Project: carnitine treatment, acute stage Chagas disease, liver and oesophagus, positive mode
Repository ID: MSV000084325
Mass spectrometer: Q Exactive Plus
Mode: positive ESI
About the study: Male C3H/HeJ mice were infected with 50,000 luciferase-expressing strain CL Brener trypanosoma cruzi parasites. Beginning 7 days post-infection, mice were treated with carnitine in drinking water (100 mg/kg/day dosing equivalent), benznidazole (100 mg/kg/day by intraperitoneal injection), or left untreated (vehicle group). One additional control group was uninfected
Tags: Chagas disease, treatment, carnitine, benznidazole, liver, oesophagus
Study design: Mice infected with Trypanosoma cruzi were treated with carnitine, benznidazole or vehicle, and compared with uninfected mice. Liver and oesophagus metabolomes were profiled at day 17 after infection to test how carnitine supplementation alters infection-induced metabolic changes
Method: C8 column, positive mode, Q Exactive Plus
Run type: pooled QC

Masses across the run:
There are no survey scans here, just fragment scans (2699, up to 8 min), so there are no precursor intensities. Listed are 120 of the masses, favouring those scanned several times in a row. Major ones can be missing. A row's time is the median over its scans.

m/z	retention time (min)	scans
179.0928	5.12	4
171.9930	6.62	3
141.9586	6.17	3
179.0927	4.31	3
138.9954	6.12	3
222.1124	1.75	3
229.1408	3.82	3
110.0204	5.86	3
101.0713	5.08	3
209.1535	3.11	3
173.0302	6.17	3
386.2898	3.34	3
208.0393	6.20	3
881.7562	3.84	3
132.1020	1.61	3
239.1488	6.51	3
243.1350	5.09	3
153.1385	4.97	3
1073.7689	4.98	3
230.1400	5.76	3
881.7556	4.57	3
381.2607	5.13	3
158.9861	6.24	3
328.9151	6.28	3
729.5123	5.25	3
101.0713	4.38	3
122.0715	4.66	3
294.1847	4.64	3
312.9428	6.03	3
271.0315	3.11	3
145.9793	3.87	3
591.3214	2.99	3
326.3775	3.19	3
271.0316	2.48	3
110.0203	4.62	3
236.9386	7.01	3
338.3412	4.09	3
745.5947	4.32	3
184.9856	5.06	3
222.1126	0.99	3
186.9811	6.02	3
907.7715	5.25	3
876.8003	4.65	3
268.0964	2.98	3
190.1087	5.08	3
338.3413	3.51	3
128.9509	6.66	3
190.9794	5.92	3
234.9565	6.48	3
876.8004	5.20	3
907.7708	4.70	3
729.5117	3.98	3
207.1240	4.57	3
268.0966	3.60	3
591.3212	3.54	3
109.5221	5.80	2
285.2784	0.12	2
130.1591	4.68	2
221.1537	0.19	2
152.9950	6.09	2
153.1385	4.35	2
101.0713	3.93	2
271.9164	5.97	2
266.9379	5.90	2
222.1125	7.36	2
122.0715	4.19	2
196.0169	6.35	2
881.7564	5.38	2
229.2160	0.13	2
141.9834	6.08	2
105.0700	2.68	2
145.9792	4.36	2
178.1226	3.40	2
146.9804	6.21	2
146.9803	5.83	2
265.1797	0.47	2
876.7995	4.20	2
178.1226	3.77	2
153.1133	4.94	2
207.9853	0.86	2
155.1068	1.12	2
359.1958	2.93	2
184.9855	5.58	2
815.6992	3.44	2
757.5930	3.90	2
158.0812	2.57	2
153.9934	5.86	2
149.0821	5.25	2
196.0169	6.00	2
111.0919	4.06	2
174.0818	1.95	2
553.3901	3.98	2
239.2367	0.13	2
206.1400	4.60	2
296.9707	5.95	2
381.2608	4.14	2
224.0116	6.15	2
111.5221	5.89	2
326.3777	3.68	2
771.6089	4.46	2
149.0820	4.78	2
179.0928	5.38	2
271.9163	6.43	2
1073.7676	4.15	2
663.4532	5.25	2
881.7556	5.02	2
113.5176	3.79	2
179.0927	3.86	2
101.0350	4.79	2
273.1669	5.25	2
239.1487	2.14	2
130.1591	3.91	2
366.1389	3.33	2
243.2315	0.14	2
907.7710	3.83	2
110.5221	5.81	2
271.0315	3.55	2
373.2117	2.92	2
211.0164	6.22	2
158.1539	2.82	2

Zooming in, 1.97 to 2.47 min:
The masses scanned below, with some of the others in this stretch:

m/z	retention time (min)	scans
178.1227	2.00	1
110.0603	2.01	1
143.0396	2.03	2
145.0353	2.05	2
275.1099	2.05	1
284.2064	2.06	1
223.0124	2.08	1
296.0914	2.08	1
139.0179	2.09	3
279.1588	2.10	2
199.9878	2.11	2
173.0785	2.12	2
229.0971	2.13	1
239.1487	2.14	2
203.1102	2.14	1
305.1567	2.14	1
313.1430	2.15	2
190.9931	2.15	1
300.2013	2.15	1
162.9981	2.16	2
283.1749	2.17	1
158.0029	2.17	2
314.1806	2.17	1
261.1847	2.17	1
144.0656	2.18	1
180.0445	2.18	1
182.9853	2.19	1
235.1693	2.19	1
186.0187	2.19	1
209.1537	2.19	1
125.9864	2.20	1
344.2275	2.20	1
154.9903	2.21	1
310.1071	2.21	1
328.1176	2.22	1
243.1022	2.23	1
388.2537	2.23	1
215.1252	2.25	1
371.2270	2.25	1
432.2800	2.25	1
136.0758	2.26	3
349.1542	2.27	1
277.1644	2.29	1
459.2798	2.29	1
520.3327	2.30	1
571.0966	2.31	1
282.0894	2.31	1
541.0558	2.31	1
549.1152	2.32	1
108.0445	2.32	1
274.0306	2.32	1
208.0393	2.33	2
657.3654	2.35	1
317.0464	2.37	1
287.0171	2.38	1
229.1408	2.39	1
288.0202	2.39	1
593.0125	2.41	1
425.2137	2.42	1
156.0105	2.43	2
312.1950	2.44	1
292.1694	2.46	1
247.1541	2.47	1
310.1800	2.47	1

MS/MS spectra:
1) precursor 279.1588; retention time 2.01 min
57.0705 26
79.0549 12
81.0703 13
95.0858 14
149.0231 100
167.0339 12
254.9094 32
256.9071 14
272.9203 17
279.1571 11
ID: Composition C16H23O4+; not identified further.
Peaks: 57.0705: C4H9+; 79.0549: C6H7+; 81.0703: C6H9+; 95.0858: C7H11+; 149.0231: C8H5O3+; 167.0339: C8H7O4+; 279.1571: precursor
Chance of each structure for C16H22O4 [M+H]+: Octyl hydrogen phthalate, CCCCCCCCOC(=O)c1ccccc1C(=O)O, p=0.07; MEHP, CCCCC(CC)COC(=O)c1ccccc1C(=O)O, p=0.05; Diisobutyl phthalate, CC(C)COC(=O)c1ccccc1C(=O)OCC(C)C, p=0.04; 1-O-butyl 2-O-tert-butyl benzene-1,2-dicarboxylate, CCCCOC(=O)c1ccccc1C(=O)OC(C)(C)C, p=0.03; other, p=0.81

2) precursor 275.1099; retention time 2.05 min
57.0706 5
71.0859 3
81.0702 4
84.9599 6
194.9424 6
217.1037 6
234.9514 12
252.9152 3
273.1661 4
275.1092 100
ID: Low-mass fragments fit 81.0702 C6H9+, 71.0859 C5H11+.

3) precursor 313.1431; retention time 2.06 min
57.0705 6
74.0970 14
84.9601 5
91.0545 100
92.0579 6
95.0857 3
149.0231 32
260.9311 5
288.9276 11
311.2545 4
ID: Benzyl butyl phthalate, CCCCOC(=O)c1ccccc1C(=O)OCc1ccccc1 or a close isomer (C19H20O4, [M+H]+). Likely class: Benzene and substituted derivatives.
Peaks: 57.0705: C4H9+; 91.0545: C7H7+; 149.0231: C8H5O3+
Chance of each structure for C19H20O4 [M+H]+: Benzyl butyl phthalate, CCCCOC(=O)c1ccccc1C(=O)OCc1ccccc1, p=0.45; other, p=0.55

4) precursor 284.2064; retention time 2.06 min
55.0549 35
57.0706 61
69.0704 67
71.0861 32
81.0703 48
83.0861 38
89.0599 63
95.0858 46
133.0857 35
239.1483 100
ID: C12H30NO6+; most likely C12H26O6 as [M+NH4]+. No structure assigned.
Peaks: 55.0549: C4H7+; 57.0706: C4H9+; 69.0704: C5H9+; 71.0861: C5H11+; 81.0703: C6H9+; 83.0861: C6H11+; 89.0599: C4H9O2+; 95.0858: C7H11+; 133.0857: C6H13O3+; 239.1483: C10H23O6+ (loss of C2H7N)
Chance of each structure for C12H26O6 [M+NH4]+: 3,6,9,12,15-Pentaoxaheptadecan-1-ol, CCOCCOCCOCCOCCOCCO, p=0.10; other, p=0.90

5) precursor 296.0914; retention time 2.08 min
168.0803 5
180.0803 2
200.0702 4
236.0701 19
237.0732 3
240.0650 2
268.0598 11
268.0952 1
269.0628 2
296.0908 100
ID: Tentative composition C17H14NO4+.
Peaks: 168.0803: C12H10N+; 180.0803: C13H10N+; 200.0702: C12H10NO2+ (loss of C5H4O2); 236.0701: C15H10NO2+ (loss of C2H4O2); 240.0650: C14H10NO3+ (loss of C3H4O); 268.0598: C15H10NO4+ (loss of C2H4); 296.0908: precursor

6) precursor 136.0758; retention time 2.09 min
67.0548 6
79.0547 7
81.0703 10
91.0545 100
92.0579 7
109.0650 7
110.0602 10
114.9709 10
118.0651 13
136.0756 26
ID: Composition C8H10NO+; not identified further.
Peaks: 67.0548: C5H7+ (loss of C3H3NO); 79.0547: C6H7+ (loss of C2H3NO); 81.0703: C6H9+ (loss of C2HNO); 91.0545: C7H7+ (loss of CH3NO); 109.0650: C7H9O+ (loss of HCN); 110.0602: C6H8NO+ (loss of C2H2); 118.0651: C8H8N+ (loss of H2O); 136.0756: precursor

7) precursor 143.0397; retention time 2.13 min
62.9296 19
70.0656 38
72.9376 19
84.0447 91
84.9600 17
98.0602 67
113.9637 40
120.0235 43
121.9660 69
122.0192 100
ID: Low-mass fragments fit 98.0602 C5H8NO+, 84.0447 C4H6NO+, 70.0656 C4H8N+.

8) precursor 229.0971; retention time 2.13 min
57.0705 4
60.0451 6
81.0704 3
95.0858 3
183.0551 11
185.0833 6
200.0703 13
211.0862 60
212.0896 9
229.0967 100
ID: Composition C13H13N2O2+; not identified further.
Peaks: 60.0451: C2H6NO+; 81.0704: C6H9+; 183.0551: C11H7N2O+ (loss of C2H6O); 185.0833: C12H11NO+•; 200.0703: C12H10NO2+ (loss of CH3N); 211.0862: C13H11N2O+ (loss of H2O); 229.0967: precursor

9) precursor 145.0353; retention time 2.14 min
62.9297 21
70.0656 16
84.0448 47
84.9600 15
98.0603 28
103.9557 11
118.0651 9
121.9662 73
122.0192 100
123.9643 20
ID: Likely inorganic or metal-containing ion. This scan alone may not settle the call.

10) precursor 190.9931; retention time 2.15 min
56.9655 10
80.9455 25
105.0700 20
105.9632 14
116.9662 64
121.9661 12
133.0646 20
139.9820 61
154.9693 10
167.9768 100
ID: Likely inorganic or metal-containing ion.

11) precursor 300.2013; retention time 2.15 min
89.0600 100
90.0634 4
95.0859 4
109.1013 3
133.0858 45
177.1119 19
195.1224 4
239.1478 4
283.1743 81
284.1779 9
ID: C12H26O7, seen as [M+NH4]+; assigned to Hexaethylene glycol, OCCOCCOCCOCCOCCOCCO. Likely class: Organooxygen compounds.
Peaks: 89.0600: C4H9O2+ (*CCOCCO); 133.0858: C6H13O3+ (*CCOCCOCCO); 195.1224: C8H19O5+ (*OCCOCCOCCOCCO); 283.1743: C12H27O7+ (loss of NH3)
Chance of each structure for C12H26O7 [M+NH4]+: Hexaethylene glycol, OCCOCCOCCOCCOCCOCCO, p=0.93; other, p=0.07

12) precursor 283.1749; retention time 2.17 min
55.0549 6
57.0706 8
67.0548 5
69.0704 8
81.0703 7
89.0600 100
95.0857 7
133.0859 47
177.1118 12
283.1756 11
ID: Appears at about the same time as scan 11, and the two masses fit one molecule, C12H26O7, as [M+NH4]+ there and [M+H]+ here. Level 3: C12H26O7 | [M+H]+ | Hexaethylene glycol or isomer | OCCOCCOCCOCCOCCOCCO.
Peaks: 89.0600: C4H9O2+; 133.0859: C6H13O3+; 177.1118: C8H17O4+; 283.1756: precursor

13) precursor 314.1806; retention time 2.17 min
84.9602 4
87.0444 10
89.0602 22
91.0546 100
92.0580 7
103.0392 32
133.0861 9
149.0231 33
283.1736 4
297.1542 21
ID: Likely magnesium adduct ion: MgC12H26N4O4+.

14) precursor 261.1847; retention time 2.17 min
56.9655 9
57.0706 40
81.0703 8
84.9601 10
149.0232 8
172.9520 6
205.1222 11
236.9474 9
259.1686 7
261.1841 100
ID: Tentative composition C17H25O2+.
Peaks: 57.0706: C4H9+; 81.0703: C6H9+; 205.1222: C13H17O2+ (loss of C4H8); 261.1841: precursor

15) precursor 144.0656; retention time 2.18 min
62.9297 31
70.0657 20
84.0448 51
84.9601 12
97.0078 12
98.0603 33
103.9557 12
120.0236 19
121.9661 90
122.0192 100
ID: Composition C6H10NO3+; not identified further. This scan alone may not settle the call. Some main peaks are unassigned, so the spectrum may be mixed.

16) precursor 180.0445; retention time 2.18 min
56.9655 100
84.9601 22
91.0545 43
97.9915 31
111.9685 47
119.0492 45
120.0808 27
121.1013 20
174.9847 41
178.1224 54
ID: No annotation.

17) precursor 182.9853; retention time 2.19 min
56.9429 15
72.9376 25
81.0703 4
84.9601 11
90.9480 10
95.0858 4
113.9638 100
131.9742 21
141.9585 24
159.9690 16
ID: Likely inorganic or metal-containing ion.

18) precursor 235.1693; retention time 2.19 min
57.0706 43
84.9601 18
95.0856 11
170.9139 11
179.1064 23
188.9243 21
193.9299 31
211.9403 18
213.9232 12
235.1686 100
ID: C15H23O2+; most likely C15H22O2 as [M+H]+. No structure assigned.

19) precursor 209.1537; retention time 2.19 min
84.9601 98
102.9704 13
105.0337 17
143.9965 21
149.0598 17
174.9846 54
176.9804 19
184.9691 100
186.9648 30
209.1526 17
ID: Tentative composition C13H21O2+. This spectrum alone may not be enough to confirm it. Some main peaks are unassigned, so the spectrum may be mixed.

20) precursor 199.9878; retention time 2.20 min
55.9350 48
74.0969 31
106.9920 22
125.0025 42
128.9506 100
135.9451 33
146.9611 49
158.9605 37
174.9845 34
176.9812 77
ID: Likely inorganic or metal-containing ion.

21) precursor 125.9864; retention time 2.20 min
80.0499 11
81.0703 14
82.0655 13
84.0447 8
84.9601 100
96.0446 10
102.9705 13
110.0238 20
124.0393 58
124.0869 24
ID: Unassigned.

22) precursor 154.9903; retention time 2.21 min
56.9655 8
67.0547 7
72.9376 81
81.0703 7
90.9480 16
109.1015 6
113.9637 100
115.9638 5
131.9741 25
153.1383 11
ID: Likely iron adduct ion: FeC4H7N2O+.

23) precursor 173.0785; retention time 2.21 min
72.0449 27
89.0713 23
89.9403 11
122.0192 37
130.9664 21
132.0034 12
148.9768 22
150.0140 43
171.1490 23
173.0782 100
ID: Unknown.

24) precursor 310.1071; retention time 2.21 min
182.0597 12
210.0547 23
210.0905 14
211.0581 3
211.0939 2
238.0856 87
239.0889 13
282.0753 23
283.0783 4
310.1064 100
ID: Tentative composition C18H16NO4+.
Peaks: 182.0597: C12H8NO+; 210.0547: C13H8NO2+; 210.0905: C14H12NO+; 238.0856: C15H12NO2+ (loss of C3H4O2); 282.0753: C16H12NO4+ (loss of C2H4); 310.1064: precursor

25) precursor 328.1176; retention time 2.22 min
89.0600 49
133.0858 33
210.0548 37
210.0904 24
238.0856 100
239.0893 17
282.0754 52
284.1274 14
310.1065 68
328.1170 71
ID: C18H18NO5+; most likely C18H17NO5 as [M+H]+. No structure assigned.
Peaks: 210.0548: C13H8NO2+; 210.0904: C14H12NO+; 238.0856: C15H12NO2+ (loss of C3H6O3); 282.0754: C16H12NO4+ (loss of C2H6O); 284.1274: C17H18NO3+ (loss of CO2); 310.1065: C18H16NO4+ (loss of H2O); 328.1170: precursor

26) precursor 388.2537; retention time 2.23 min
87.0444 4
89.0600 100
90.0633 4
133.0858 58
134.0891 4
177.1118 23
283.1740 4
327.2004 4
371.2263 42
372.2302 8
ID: C16H34O9, seen as [M+NH4]+; assigned to Octaethylene glycol, OCCOCCOCCOCCOCCOCCOCCOCCO. Likely class: Organooxygen compounds.
Peaks: 87.0444: C4H7O2+; 89.0600: C4H9O2+ (*CCOCCO); 133.0858: C6H13O3+ (*CCOCCOCCO); 177.1118: C8H17O4+ (*CCOCCOCCOCCO); 283.1740: C12H27O7+ (*OCCOCCOCCOCCOCCOCCO); 371.2263: C16H35O9+ (loss of NH3)
Chance of each structure for C16H34O9 [M+NH4]+: Octaethylene glycol, OCCOCCOCCOCCOCCOCCOCCOCCO, p=0.91; other, p=0.09

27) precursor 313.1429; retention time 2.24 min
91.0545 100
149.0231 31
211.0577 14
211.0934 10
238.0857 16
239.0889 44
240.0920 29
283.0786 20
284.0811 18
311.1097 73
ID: [M+H]+ of C19H20O4; probably Benzyl butyl phthalate, CCCCOC(=O)c1ccccc1C(=O)OCc1ccccc1 or a near isomer.

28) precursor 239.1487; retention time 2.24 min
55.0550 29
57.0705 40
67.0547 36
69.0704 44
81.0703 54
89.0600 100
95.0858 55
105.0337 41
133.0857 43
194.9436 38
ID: Tentative composition C10H23O6+.
Peaks: 55.0550: C4H7+; 57.0705: C4H9+; 67.0547: C5H7+; 69.0704: C5H9+; 81.0703: C6H9+; 89.0600: C4H9O2+; 95.0858: C7H11+; 105.0337: C7H5O+; 133.0857: C6H13O3+
Chance of each structure for C10H22O6 [M+H]+: pentaethylene glycol, OCCOCCOCCOCCOCCO, p=0.18; other, p=0.82

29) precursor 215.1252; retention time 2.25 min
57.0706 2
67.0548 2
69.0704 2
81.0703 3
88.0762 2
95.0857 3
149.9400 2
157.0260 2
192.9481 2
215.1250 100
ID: Low-mass fragments fit 57.0706 C4H9+.

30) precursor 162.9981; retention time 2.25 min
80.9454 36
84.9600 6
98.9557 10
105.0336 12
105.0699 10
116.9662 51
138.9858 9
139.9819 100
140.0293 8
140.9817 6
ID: Likely inorganic or metal-containing ion.

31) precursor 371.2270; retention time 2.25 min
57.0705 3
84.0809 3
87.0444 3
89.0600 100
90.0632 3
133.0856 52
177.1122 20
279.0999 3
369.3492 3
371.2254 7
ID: Comes out with scan 26, and the two masses fit one molecule, C16H34O9, as [M+NH4]+ there and [M+H]+ here. [M+H]+ of C16H34O9, probably Octaethylene glycol, OCCOCCOCCOCCOCCOCCOCCOCCO. Likely class: Organooxygen compounds.
Peaks: 89.0600: C4H9O2+ (*CCOCCO); 133.0856: C6H13O3+ (*CCOCCOCCO); 177.1122: C8H17O4+ (*CCOCCOCCOCCO); 371.2254: precursor
Chance of each structure for C16H34O9 [M+H]+: Octaethylene glycol, OCCOCCOCCOCCOCCOCCOCCOCCO, p=0.89; other, p=0.11

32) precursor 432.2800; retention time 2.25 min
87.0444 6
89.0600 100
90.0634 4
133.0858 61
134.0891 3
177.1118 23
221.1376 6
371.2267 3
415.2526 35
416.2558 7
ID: [M+NH4]+ of C18H38O10, probably Nonaethylene glycol, OCCOCCOCCOCCOCCOCCOCCOCCOCCO. Likely class: Organooxygen compounds.
Peaks: 87.0444: C4H7O2+; 89.0600: C4H9O2+ (*CCOCCO); 133.0858: C6H13O3+ (*CCOCCOCCO); 177.1118: C8H17O4+ (*CCOCCOCCOCCO); 221.1376: C10H21O5+ (*CCOCCOCCOCCOCCO); 415.2526: C18H39O10+ (loss of NH3)
Chance of each structure for C18H38O10 [M+NH4]+: Nonaethylene glycol, OCCOCCOCCOCCOCCOCCOCCOCCOCCO, p=0.88; other, p=0.12

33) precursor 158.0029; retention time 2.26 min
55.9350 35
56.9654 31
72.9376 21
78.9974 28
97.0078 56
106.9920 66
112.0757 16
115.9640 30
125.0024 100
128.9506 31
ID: Likely inorganic or metal-containing ion. This scan alone may not settle the call.

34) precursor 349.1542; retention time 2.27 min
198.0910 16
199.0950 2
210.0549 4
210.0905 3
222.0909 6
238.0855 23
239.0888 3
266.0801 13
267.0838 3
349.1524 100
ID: Ranked ion formulas (unconfirmed): C21H21N2O3+, score 0.70. The first would be C21H20N2O3 as [M+H]+. Under C21H21N2O3+: peaks explained: 266.0801 C16H12NO3+, 238.0855 C15H12NO2+, 222.0909 C15H12NO+, 210.0905 C14H12NO+, 210.0549 C13H8NO2+, 198.0910 C13H12NO+.

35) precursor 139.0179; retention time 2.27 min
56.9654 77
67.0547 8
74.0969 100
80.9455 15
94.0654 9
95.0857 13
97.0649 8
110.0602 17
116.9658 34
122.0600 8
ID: Likely inorganic or metal-containing ion. This scan alone may not settle the call.

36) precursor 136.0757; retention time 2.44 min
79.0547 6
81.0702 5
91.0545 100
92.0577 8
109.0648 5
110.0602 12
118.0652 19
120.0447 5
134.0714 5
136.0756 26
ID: Composition C8H10NO+; not identified further.
Peaks: 79.0547: C6H7+ (loss of C2H3NO); 81.0702: C6H9+ (loss of C2HNO); 91.0545: C7H7+ (loss of CH3NO); 109.0648: C7H9O+ (loss of HCN); 110.0602: C6H8NO+ (loss of C2H2); 118.0652: C8H8N+ (loss of H2O); 120.0447: C7H6NO+ (loss of CH4); 136.0756: precursor

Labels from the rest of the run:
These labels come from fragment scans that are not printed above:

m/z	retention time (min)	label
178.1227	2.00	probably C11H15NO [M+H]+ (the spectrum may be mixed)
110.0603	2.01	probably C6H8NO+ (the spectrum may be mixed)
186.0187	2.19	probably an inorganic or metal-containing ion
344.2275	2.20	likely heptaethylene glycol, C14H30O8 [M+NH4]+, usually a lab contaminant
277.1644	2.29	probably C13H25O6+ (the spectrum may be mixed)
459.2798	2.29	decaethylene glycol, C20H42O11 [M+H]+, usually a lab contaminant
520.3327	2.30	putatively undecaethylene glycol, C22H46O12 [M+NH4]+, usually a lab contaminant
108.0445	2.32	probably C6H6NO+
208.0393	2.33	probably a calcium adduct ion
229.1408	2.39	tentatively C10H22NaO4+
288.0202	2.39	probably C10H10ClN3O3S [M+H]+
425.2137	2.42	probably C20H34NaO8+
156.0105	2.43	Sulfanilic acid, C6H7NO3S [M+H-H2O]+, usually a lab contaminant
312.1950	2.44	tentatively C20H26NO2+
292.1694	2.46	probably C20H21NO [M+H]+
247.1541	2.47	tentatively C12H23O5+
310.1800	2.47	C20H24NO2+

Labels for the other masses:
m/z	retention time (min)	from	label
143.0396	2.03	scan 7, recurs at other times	unlabelled (perhaps background, or a peak's tail)
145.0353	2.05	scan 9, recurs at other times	probably an inorganic or metal-containing ion (perhaps background, or a peak's tail)
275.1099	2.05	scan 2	unlabelled
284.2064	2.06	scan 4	probably C12H26O6 [M+NH4]+
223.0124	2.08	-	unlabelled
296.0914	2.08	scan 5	tentatively C17H14NO4+
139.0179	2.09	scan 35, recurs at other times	probably an inorganic or metal-containing ion (perhaps background, or a peak's tail)
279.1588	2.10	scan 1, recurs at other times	C16H23O4+ (perhaps background, or a peak's tail)
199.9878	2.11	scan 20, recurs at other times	probably an inorganic or metal-containing ion (perhaps background, or a peak's tail)
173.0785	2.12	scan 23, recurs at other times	unlabelled (perhaps background, or a peak's tail)
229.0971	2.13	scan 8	C13H13N2O2+
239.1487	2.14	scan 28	tentatively C10H23O6+
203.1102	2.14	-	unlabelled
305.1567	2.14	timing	probably [M+Na]+ of the molecule that gives 300.2013 (Hexaethylene glycol), usually a lab contaminant
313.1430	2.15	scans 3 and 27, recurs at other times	Benzyl butyl phthalate or an isomer, C19H20O4 [M+H]+, usually a lab contaminant (perhaps background, or a peak's tail)
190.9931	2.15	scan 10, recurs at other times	probably an inorganic or metal-containing ion (perhaps background, or a peak's tail)
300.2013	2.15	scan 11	Hexaethylene glycol, C12H26O7 [M+NH4]+, usually a lab contaminant
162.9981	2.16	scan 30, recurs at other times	probably an inorganic or metal-containing ion (perhaps background, or a peak's tail)
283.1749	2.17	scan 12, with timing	probably [M+H]+ of the molecule that gives 300.2013 (Hexaethylene glycol), usually a lab contaminant
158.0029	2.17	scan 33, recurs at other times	probably an inorganic or metal-containing ion (perhaps background, or a peak's tail)
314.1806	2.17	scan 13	probably a magnesium adduct ion
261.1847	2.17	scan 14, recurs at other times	tentatively C17H25O2+ (perhaps background, or a peak's tail)
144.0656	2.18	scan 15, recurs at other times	probably C6H10NO3+ (the spectrum may be mixed) (perhaps background, or a peak's tail)
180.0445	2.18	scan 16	unlabelled
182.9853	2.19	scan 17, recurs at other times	probably an inorganic or metal-containing ion (perhaps background, or a peak's tail)
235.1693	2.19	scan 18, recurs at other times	probably C15H22O2 [M+H]+ (perhaps background, or a peak's tail)
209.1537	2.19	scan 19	tentatively C13H21O2+ (the spectrum may be mixed)
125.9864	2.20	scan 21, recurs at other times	unlabelled (perhaps background, or a peak's tail)
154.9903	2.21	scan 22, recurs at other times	probably an iron adduct ion (perhaps background, or a peak's tail)
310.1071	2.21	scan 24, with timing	probably [M+H-H2O]+ of the molecule that gives 328.1176 (C18H17NO5)
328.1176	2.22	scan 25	probably C18H17NO5 [M+H]+
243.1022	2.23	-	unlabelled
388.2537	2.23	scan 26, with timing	probably [M+NH4]+ of the molecule that gives 371.2270 (likely Octaethylene glycol), usually a lab contaminant
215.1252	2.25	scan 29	unlabelled
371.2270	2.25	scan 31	likely Octaethylene glycol, C16H34O9 [M+H]+, usually a lab contaminant
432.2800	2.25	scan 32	likely Nonaethylene glycol, C18H38O10 [M+NH4]+, usually a lab contaminant
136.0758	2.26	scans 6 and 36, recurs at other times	C8H10NO+ (perhaps background, or a peak's tail)
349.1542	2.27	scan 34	unlabelled
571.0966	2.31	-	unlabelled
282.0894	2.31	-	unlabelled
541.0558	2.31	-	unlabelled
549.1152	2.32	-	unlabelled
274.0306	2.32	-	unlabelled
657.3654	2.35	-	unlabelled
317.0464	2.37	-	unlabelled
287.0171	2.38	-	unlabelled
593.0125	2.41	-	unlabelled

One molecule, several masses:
- At 2.15 min, 3 masses probably come from one molecule, Hexaethylene glycol (C12H26O7), usually a lab contaminant: 300.2013 [M+NH4]+, 283.1749 [M+H]+ and 305.1567 [M+Na]+.
- At 2.22 min, 2 masses probably come from one molecule, C18H17NO5: 328.1176 [M+H]+ and 310.1071 [M+H-H2O]+.
- At 2.25 min, 2 masses probably come from one molecule, likely Octaethylene glycol (C16H34O9), usually a lab contaminant: 371.2270 [M+H]+ and 388.2537 [M+NH4]+.